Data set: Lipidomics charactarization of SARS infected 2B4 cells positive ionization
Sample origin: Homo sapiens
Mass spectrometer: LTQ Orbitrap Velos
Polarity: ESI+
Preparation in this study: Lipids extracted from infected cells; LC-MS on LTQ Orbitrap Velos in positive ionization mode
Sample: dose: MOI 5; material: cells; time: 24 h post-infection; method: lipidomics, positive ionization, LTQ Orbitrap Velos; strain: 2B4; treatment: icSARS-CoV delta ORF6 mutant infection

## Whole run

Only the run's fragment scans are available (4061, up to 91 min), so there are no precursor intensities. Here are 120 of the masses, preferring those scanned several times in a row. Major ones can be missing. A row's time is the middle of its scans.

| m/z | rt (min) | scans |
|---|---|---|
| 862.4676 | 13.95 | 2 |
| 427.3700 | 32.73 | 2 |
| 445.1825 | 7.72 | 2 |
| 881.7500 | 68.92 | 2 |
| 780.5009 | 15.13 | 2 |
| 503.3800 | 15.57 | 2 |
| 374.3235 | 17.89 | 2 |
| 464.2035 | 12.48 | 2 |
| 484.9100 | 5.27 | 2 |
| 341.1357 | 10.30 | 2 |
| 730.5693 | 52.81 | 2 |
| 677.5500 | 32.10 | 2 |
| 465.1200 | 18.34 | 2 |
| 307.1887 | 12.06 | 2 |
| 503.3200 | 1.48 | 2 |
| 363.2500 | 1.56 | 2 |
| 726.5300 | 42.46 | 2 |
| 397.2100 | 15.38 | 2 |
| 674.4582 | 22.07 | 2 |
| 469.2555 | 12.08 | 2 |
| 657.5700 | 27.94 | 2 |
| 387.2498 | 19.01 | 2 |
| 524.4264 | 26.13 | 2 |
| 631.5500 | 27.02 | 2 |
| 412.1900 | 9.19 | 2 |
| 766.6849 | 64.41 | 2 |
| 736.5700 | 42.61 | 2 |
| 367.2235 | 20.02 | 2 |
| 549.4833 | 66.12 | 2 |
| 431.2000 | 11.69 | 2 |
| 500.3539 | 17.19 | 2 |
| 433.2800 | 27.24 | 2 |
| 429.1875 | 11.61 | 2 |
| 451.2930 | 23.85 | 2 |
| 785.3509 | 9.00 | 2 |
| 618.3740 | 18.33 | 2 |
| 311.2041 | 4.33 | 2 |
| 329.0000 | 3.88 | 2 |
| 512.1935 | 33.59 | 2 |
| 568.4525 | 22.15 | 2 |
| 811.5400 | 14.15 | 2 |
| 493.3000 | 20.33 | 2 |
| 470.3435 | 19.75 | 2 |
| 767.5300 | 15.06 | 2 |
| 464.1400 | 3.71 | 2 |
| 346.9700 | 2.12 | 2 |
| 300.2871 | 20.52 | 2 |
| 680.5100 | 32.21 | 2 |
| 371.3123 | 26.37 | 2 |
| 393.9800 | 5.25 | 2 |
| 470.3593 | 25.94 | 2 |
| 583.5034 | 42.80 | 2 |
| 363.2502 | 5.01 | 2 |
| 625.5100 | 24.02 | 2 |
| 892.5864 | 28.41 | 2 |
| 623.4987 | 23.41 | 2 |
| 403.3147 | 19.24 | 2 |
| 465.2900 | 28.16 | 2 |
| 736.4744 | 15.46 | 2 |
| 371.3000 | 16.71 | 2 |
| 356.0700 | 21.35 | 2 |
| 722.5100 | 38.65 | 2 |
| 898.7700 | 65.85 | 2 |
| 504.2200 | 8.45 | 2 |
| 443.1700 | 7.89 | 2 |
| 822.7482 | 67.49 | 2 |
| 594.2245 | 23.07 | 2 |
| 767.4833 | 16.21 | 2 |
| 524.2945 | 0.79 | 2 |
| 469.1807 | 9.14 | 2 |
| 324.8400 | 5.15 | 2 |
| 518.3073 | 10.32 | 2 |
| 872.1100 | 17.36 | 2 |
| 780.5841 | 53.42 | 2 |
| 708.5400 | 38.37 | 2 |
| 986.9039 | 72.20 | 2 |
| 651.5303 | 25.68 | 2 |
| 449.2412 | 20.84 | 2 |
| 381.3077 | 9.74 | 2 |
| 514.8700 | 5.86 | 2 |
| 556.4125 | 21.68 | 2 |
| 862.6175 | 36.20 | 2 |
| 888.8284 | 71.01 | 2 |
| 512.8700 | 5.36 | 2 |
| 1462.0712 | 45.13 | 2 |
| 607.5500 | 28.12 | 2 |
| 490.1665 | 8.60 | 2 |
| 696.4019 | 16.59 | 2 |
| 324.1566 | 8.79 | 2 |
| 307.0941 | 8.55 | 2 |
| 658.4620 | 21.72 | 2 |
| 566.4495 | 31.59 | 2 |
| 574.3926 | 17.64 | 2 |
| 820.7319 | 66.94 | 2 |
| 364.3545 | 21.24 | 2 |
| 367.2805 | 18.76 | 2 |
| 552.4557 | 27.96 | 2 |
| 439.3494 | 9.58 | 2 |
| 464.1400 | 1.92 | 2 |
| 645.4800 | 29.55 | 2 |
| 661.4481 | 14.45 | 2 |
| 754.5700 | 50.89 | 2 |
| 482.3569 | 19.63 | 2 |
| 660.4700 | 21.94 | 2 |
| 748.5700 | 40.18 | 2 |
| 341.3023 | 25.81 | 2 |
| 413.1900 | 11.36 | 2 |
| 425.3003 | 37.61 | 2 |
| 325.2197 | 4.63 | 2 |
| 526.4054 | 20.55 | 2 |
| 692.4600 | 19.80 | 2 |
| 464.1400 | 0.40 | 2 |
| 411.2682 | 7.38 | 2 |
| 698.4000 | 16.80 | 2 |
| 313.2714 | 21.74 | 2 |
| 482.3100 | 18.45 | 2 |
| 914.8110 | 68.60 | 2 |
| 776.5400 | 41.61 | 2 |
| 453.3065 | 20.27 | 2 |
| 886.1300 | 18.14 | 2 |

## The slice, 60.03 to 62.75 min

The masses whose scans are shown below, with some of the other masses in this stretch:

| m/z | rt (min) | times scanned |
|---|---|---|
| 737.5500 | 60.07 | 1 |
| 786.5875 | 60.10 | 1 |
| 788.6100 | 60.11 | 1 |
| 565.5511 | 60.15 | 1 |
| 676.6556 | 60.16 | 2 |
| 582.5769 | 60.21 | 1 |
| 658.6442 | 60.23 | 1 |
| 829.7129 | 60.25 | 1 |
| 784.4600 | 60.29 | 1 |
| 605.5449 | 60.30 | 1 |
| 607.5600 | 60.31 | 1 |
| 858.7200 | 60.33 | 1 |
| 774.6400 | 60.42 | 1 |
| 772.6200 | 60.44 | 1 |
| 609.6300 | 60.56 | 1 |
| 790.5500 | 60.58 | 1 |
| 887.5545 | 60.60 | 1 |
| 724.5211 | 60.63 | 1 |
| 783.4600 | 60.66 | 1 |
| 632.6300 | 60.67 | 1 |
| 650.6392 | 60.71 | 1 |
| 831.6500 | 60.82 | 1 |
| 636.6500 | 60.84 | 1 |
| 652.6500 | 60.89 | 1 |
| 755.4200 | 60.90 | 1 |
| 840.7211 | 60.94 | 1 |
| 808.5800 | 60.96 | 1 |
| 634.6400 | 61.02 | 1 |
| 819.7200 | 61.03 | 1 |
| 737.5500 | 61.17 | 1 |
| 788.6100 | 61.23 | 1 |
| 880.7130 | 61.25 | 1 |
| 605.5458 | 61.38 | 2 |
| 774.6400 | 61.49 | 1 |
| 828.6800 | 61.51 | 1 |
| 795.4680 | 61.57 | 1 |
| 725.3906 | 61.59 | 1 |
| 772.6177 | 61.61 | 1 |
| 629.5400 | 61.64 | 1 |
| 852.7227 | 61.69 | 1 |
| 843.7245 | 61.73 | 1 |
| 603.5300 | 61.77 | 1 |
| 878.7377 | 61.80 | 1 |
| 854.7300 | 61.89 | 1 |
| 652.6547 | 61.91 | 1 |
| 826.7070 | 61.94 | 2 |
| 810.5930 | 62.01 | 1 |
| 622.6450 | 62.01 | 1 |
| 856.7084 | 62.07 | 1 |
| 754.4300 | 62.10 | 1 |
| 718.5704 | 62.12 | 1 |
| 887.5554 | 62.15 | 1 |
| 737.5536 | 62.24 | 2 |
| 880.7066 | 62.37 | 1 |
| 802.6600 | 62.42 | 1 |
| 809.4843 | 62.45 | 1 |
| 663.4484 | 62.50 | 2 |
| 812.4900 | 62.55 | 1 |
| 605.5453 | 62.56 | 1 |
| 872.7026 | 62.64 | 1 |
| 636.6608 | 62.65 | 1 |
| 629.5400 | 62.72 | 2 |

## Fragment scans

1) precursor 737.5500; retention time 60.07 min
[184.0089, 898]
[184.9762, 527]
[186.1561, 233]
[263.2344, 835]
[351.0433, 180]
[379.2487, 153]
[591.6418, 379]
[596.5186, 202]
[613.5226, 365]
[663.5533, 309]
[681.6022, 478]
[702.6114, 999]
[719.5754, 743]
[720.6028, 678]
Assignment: Tentative composition C42H78N2O6P+. A better scan would help confirm this.

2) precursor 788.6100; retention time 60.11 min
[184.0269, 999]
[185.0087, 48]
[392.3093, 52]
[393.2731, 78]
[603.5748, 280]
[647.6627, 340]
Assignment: Tentative composition C44H87NO8P+. A better scan would help confirm this. Estimated probability 0.70.
Peak assignments: 393.2731 C20H42O5P+ | 184.0269 C8H9O3P+•

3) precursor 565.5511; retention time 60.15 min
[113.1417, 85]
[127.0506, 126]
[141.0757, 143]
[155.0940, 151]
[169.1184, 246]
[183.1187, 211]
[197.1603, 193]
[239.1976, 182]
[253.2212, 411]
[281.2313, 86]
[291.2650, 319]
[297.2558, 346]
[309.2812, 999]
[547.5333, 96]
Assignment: Tentative composition C37H73O3+. This ion alone may not settle the call.

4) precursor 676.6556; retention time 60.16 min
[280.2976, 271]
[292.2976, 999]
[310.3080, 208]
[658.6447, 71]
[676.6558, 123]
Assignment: C44H86NO3+; most likely C44H85NO3 as [M+H]+. No structure assigned. Estimated probability 0.99. Class: Sphingolipids.
Peak assignments: 676.6558 C44H86NO3+ (precursor) | 658.6447 C44H84NO2+ (loss of H2O) | 310.3080 C20H40NO+ | 292.2976 C20H38N+ | 280.2976 C19H38N+

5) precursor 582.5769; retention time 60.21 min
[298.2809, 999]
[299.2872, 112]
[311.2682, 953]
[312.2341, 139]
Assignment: Composition C37H76NO3+; not identified further. A better scan would help confirm this.

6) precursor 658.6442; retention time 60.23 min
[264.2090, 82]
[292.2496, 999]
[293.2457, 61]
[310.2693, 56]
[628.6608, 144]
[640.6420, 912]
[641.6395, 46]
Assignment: Tentative composition C44H84NO2+. A better scan would help confirm this.

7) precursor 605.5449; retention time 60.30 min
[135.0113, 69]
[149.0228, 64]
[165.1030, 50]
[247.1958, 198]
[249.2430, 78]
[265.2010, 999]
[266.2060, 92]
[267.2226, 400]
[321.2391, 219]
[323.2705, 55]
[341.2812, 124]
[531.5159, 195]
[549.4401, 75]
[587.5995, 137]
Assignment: Composition C39H73O4+; not identified further. A better scan would help confirm this.

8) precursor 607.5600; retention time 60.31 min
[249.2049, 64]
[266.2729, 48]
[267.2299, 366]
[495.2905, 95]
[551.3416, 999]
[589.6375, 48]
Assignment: Composition C39H75O4+; not identified further. A better scan would help confirm this.

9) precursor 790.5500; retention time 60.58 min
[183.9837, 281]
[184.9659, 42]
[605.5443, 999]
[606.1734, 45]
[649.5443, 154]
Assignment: phosphatidylserine; PS 36:1; C42H80NO10P; [M+H]+. Sum composition; the individual chains are not resolved.
Peak assignments: 605.5443 C39H73O4+

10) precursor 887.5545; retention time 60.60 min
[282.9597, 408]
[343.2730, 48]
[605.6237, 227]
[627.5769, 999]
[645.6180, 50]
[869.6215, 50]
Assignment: Tentative composition C47H84O13P+. A better scan would help confirm this.

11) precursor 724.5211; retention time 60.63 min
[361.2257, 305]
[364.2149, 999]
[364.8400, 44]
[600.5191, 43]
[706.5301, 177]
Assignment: Tentative composition C41H75NO7P+. A better scan would help confirm this. Estimated probability 0.82.

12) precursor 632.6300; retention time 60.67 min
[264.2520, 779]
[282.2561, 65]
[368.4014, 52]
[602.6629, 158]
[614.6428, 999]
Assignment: Composition C42H82NO2+; not identified further. A better scan would help confirm this. Some main peaks are unassigned, so the spectrum may be mixed.

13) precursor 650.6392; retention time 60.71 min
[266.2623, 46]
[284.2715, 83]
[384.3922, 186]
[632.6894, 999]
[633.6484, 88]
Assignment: Tentative composition C42H84NO3+.

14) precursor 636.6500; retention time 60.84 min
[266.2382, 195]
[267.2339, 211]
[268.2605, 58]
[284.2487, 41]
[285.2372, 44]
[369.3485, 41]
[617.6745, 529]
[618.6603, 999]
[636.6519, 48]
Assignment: Reads as inorganic or metal-containing ion. Estimated probability 0.80.

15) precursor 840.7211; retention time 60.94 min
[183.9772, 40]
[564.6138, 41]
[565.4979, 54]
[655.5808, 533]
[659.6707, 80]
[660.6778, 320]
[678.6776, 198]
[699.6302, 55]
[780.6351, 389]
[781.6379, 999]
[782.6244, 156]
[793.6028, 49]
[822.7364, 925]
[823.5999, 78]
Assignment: Tentative composition C50H98NO8+.

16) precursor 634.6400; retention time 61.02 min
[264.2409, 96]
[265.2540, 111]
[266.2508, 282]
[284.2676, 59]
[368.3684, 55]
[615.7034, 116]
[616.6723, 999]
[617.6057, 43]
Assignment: Reads as inorganic or metal-containing ion. A better scan would help confirm this. Estimated probability 0.78.

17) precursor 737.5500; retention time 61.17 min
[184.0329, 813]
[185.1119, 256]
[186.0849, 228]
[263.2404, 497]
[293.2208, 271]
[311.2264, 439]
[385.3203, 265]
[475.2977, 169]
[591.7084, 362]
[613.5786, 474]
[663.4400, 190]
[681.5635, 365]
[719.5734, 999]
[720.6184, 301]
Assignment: Tentative composition C42H78N2O6P+. A better scan would help confirm this.

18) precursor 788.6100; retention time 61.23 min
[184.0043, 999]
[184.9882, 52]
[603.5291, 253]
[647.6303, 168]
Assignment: Tentative composition C44H87NO8P+. A better scan would help confirm this.

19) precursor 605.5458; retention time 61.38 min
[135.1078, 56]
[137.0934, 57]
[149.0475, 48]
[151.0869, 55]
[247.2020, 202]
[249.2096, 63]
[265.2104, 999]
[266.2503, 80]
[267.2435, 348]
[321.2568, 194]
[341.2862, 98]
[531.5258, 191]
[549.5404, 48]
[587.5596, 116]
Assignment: Composition C39H73O4+; not identified further. A better scan would help confirm this.

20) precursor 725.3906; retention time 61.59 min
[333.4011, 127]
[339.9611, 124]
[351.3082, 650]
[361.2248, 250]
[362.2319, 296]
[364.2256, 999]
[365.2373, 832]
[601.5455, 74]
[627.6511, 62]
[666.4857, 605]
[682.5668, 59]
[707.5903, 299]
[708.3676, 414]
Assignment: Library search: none. Tentative formulas, best first: C35H57N4O12+ 0.41.

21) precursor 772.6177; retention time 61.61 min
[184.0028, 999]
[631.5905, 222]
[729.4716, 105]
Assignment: Tentative composition C44H87NO7P+. A better scan would help confirm this.

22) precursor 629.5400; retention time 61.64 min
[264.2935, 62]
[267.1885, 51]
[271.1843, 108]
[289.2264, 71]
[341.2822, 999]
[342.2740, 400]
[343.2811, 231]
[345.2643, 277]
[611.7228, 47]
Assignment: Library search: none. Tentative formulas, best first: C36H73N2O6+ 0.11.

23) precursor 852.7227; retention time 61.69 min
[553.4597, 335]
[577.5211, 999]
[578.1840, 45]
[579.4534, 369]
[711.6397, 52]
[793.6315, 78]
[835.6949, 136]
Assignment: Composition C51H98NO8+; not identified further. A better scan would help confirm this.

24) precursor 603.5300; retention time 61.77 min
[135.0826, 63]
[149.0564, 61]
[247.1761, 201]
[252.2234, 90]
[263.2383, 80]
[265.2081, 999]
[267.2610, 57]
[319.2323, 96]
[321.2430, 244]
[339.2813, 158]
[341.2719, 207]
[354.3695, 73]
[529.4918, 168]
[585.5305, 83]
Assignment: Tentative composition C39H71O4+.

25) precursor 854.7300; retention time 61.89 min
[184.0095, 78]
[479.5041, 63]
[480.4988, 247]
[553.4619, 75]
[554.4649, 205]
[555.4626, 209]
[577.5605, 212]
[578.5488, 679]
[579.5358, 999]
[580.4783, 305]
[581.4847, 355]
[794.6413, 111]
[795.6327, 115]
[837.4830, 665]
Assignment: Tentative composition C51H98NO8+. What was isolated is the M+2 isotope of that ion.

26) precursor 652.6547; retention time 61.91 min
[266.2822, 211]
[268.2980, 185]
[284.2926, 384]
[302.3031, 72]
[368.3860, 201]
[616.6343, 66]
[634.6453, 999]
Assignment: [M+H]+ of Cer 42:0;O2, C42H85NO3; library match, given at the level the spectrum supports. Sum composition; the individual chains are not resolved. Belongs to ceramide.
Peak assignments: 634.6453 C42H84NO2+ (loss of H2O) | 616.6343 C42H82NO+ (loss of 2 H2O) | 368.3860 C24H50NO+ | 302.3031 C18H40NO2+ | 284.2926 C18H38NO+ | 268.2980 C18H38N+ | 266.2822 C18H36N+

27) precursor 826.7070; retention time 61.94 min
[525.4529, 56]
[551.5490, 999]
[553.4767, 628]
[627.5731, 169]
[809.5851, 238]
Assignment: Composition C49H96NO8+; not identified further. A better scan would help confirm this.

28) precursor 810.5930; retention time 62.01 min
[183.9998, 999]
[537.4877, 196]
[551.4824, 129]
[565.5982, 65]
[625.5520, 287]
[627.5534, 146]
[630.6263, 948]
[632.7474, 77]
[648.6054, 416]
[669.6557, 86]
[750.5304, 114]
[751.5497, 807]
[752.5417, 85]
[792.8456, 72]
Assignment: Tentatively the lipid PC 38:4 (C46H85NO8P, [M]+). Estimated probability 0.58.
Peak assignments: 648.6054 C45H78NO+ | 625.5520 C42H73O3+ | 537.4877 C37H63NO+• | 183.9998 C3H7NO6P+

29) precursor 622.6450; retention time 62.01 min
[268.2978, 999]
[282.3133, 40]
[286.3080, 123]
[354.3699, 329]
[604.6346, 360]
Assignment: C41H84NO2+; most likely C41H83NO2 as [M+H]+. No structure assigned. Estimated probability 0.99. Class: Fatty Acyls.
Structure candidates for C41H83NO2 [M+H]+, most likely first: CCCCCCCCCCCCCCCCCCCCCCC(=O)NC(C)C(O)CCCCCCCCCCCCCCC (in silico) 0.19 | not listed 0.81
Peak assignments: 604.6346 C41H82NO+ (loss of H2O) | 354.3699 C23H48NO+ | 286.3080 C18H40NO+ | 282.3133 C19H40N+ | 268.2978 C18H38N+

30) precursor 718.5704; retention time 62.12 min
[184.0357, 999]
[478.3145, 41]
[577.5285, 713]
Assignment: Tentative composition C40H81NO7P+. A better scan would help confirm this. Estimated probability 0.63.
Peak assignments: 577.5285 C34H74O4P+ | 184.0357 C4H11NO5P+

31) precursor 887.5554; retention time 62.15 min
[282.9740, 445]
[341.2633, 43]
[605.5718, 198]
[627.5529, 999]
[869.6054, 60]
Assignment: C45H85NaO13P+; most likely C45H85O13P as [M+Na]+. No structure assigned. Estimated probability 0.91. Class: Glycerophospholipids. A better scan would help confirm this.
Peak assignments: 627.5529 C38H75O6+ | 341.2633 C18H38NaO4+

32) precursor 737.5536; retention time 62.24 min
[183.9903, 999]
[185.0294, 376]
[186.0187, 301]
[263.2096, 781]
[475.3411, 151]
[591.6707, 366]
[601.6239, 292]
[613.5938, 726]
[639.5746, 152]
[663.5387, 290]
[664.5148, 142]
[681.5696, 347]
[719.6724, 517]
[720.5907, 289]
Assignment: Tentative composition C42H78N2O6P+. A better scan would help confirm this.

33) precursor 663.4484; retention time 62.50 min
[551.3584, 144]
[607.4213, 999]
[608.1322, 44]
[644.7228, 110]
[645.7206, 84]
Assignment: Likely Tris(2,4-di-tert-butylphenyl)phosphate, CC(C)(C)c1ccc(OP(=O)(Oc2ccc(C(C)(C)C)cc2C(C)(C)C)Oc2ccc(C(C)(C)C)cc2C(C)(C)C)c(C(C)(C)C)c1 (C42H63O4P, [M+H]+). A better scan would help confirm this. Estimated probability 0.74.
Structure candidates for C42H63O4P [M+H]+, most likely first: Tris(2,4-di-tert-butylphenyl)phosphate, CC(C)(C)c1ccc(OP(=O)(Oc2ccc(C(C)(C)C)cc2C(C)(C)C)Oc2ccc(C(C)(C)C)cc2C(C)(C)C)c(C(C)(C)C)c1 0.74 | tris(3,5-ditert-butylphenyl) phosphate, CC(C)(C)c1cc(OP(=O)(Oc2cc(C(C)(C)C)cc(C(C)(C)C)c2)Oc2cc(C(C)(C)C)cc(C(C)(C)C)c2)cc(C(C)(C)C)c1 0.04 | not listed 0.22
Peak assignments: 607.4213 C39H60O3P+ (loss of C3H4O)

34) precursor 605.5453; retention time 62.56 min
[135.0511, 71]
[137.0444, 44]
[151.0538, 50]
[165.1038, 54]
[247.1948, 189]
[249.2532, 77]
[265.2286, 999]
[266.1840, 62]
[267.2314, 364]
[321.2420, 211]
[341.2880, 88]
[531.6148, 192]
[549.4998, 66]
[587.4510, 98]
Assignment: Composition C39H73O4+; not identified further. A better scan would help confirm this.

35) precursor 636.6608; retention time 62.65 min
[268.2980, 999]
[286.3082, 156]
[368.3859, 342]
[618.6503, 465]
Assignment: Tentatively N-[(2S,3R)-3-hydroxyoctadecan-2-yl]tetracosanamide, CCCCCCCCCCCCCCCCCCCCCCCC(=O)NC(C)C(O)CCCCCCCCCCCCCCC or a related isomer (C42H85NO2, [M+H]+). Estimated probability 0.53.
Peak assignments: 618.6503 C42H84NO+ (loss of H2O) | 368.3859 C24H50NO+ | 286.3082 C18H40NO+ | 268.2980 C18H38N+

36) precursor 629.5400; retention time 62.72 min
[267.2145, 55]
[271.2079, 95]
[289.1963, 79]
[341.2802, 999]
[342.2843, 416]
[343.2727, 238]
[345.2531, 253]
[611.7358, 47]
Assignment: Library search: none. Tentative formulas, best first: C36H73N2O6+ 0.13.

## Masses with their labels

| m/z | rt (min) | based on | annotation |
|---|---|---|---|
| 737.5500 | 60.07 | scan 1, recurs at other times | tentatively C42H78N2O6P+ (perhaps background, or a peak's tail) |
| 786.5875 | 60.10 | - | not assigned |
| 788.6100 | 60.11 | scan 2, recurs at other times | tentatively C44H87NO8P+ (perhaps background, or a peak's tail) |
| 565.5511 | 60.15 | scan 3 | tentatively C37H73O3+ |
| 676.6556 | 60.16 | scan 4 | probably C44H85NO3 [M+H]+ |
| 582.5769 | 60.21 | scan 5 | probably C37H76NO3+ |
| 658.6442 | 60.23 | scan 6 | tentatively C44H84NO2+ |
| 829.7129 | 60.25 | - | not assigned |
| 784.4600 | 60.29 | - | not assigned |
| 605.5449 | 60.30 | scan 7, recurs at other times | probably C39H73O4+ (perhaps background, or a peak's tail) |
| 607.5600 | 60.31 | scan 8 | probably C39H75O4+ |
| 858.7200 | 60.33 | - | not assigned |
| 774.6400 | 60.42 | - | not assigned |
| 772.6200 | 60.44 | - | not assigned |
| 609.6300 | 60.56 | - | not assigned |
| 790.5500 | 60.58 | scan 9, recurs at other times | PS 36:1, C42H80NO10P [M+H]+ (perhaps background, or a peak's tail) |
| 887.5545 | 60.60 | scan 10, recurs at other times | tentatively C47H84O13P+ (perhaps background, or a peak's tail) |
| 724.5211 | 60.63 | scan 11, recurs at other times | tentatively C41H75NO7P+ (perhaps background, or a peak's tail) |
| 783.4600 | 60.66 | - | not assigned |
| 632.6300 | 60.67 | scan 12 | probably C42H82NO2+ (the spectrum may be mixed) |
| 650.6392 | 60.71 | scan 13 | tentatively C42H84NO3+ |
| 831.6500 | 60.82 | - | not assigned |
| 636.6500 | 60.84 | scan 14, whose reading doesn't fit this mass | not assigned |
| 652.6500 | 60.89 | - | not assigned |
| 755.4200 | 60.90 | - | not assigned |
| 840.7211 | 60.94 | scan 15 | tentatively C50H98NO8+ |
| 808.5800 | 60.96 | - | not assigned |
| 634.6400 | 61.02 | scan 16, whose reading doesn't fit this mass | not assigned |
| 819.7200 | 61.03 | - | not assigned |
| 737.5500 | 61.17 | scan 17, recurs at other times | tentatively C42H78N2O6P+ (perhaps background, or a peak's tail) |
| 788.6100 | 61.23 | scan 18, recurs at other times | tentatively C44H87NO8P+ (perhaps background, or a peak's tail) |
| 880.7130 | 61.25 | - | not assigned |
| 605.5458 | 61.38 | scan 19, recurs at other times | probably C39H73O4+ (perhaps background, or a peak's tail) |
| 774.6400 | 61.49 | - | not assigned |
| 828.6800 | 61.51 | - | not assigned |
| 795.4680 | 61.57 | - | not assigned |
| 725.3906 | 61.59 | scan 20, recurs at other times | not assigned (perhaps background, or a peak's tail) |
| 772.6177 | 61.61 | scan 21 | tentatively C44H87NO7P+ |
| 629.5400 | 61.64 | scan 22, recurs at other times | not assigned (perhaps background, or a peak's tail) |
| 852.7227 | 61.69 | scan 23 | probably C51H98NO8+ |
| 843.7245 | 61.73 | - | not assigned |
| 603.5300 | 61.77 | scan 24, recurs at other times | tentatively C39H71O4+ (perhaps background, or a peak's tail) |
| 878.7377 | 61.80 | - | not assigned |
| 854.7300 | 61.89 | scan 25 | perhaps an isotope peak of C51H98NO8+ |
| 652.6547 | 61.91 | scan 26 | putatively Cer 42:0;O2, C42H85NO3 [M+H]+ |
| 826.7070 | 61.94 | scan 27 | probably C49H96NO8+ |
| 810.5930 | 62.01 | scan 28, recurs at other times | tentatively PC 38:4, C46H85NO8P [M]+ (perhaps background, or a peak's tail) |
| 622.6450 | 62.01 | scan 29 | probably C41H83NO2 [M+H]+ |
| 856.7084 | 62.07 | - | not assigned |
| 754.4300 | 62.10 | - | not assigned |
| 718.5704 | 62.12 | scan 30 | tentatively C40H81NO7P+ |
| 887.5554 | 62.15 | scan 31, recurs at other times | probably C45H85O13P [M+Na]+ (perhaps background, or a peak's tail) |
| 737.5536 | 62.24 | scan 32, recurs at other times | tentatively C42H78N2O6P+ (perhaps background, or a peak's tail) |
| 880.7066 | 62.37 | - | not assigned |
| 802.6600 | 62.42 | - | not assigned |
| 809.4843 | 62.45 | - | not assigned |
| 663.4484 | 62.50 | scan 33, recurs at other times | likely Tris(2,4-di-tert-butylphenyl)phosphate, C42H63O4P [M+H]+, usually a lab contaminant (perhaps background, or a peak's tail) |
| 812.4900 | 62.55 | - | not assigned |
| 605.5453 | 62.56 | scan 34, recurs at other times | probably C39H73O4+ (perhaps background, or a peak's tail) |
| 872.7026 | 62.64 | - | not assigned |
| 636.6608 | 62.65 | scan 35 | tentatively N-[(2S,3R)-3-hydroxyoctadecan-2-yl]tetracosanamide or an isomer, C42H85NO2 [M+H]+ |
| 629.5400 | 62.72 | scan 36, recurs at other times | not assigned (perhaps background, or a peak's tail) |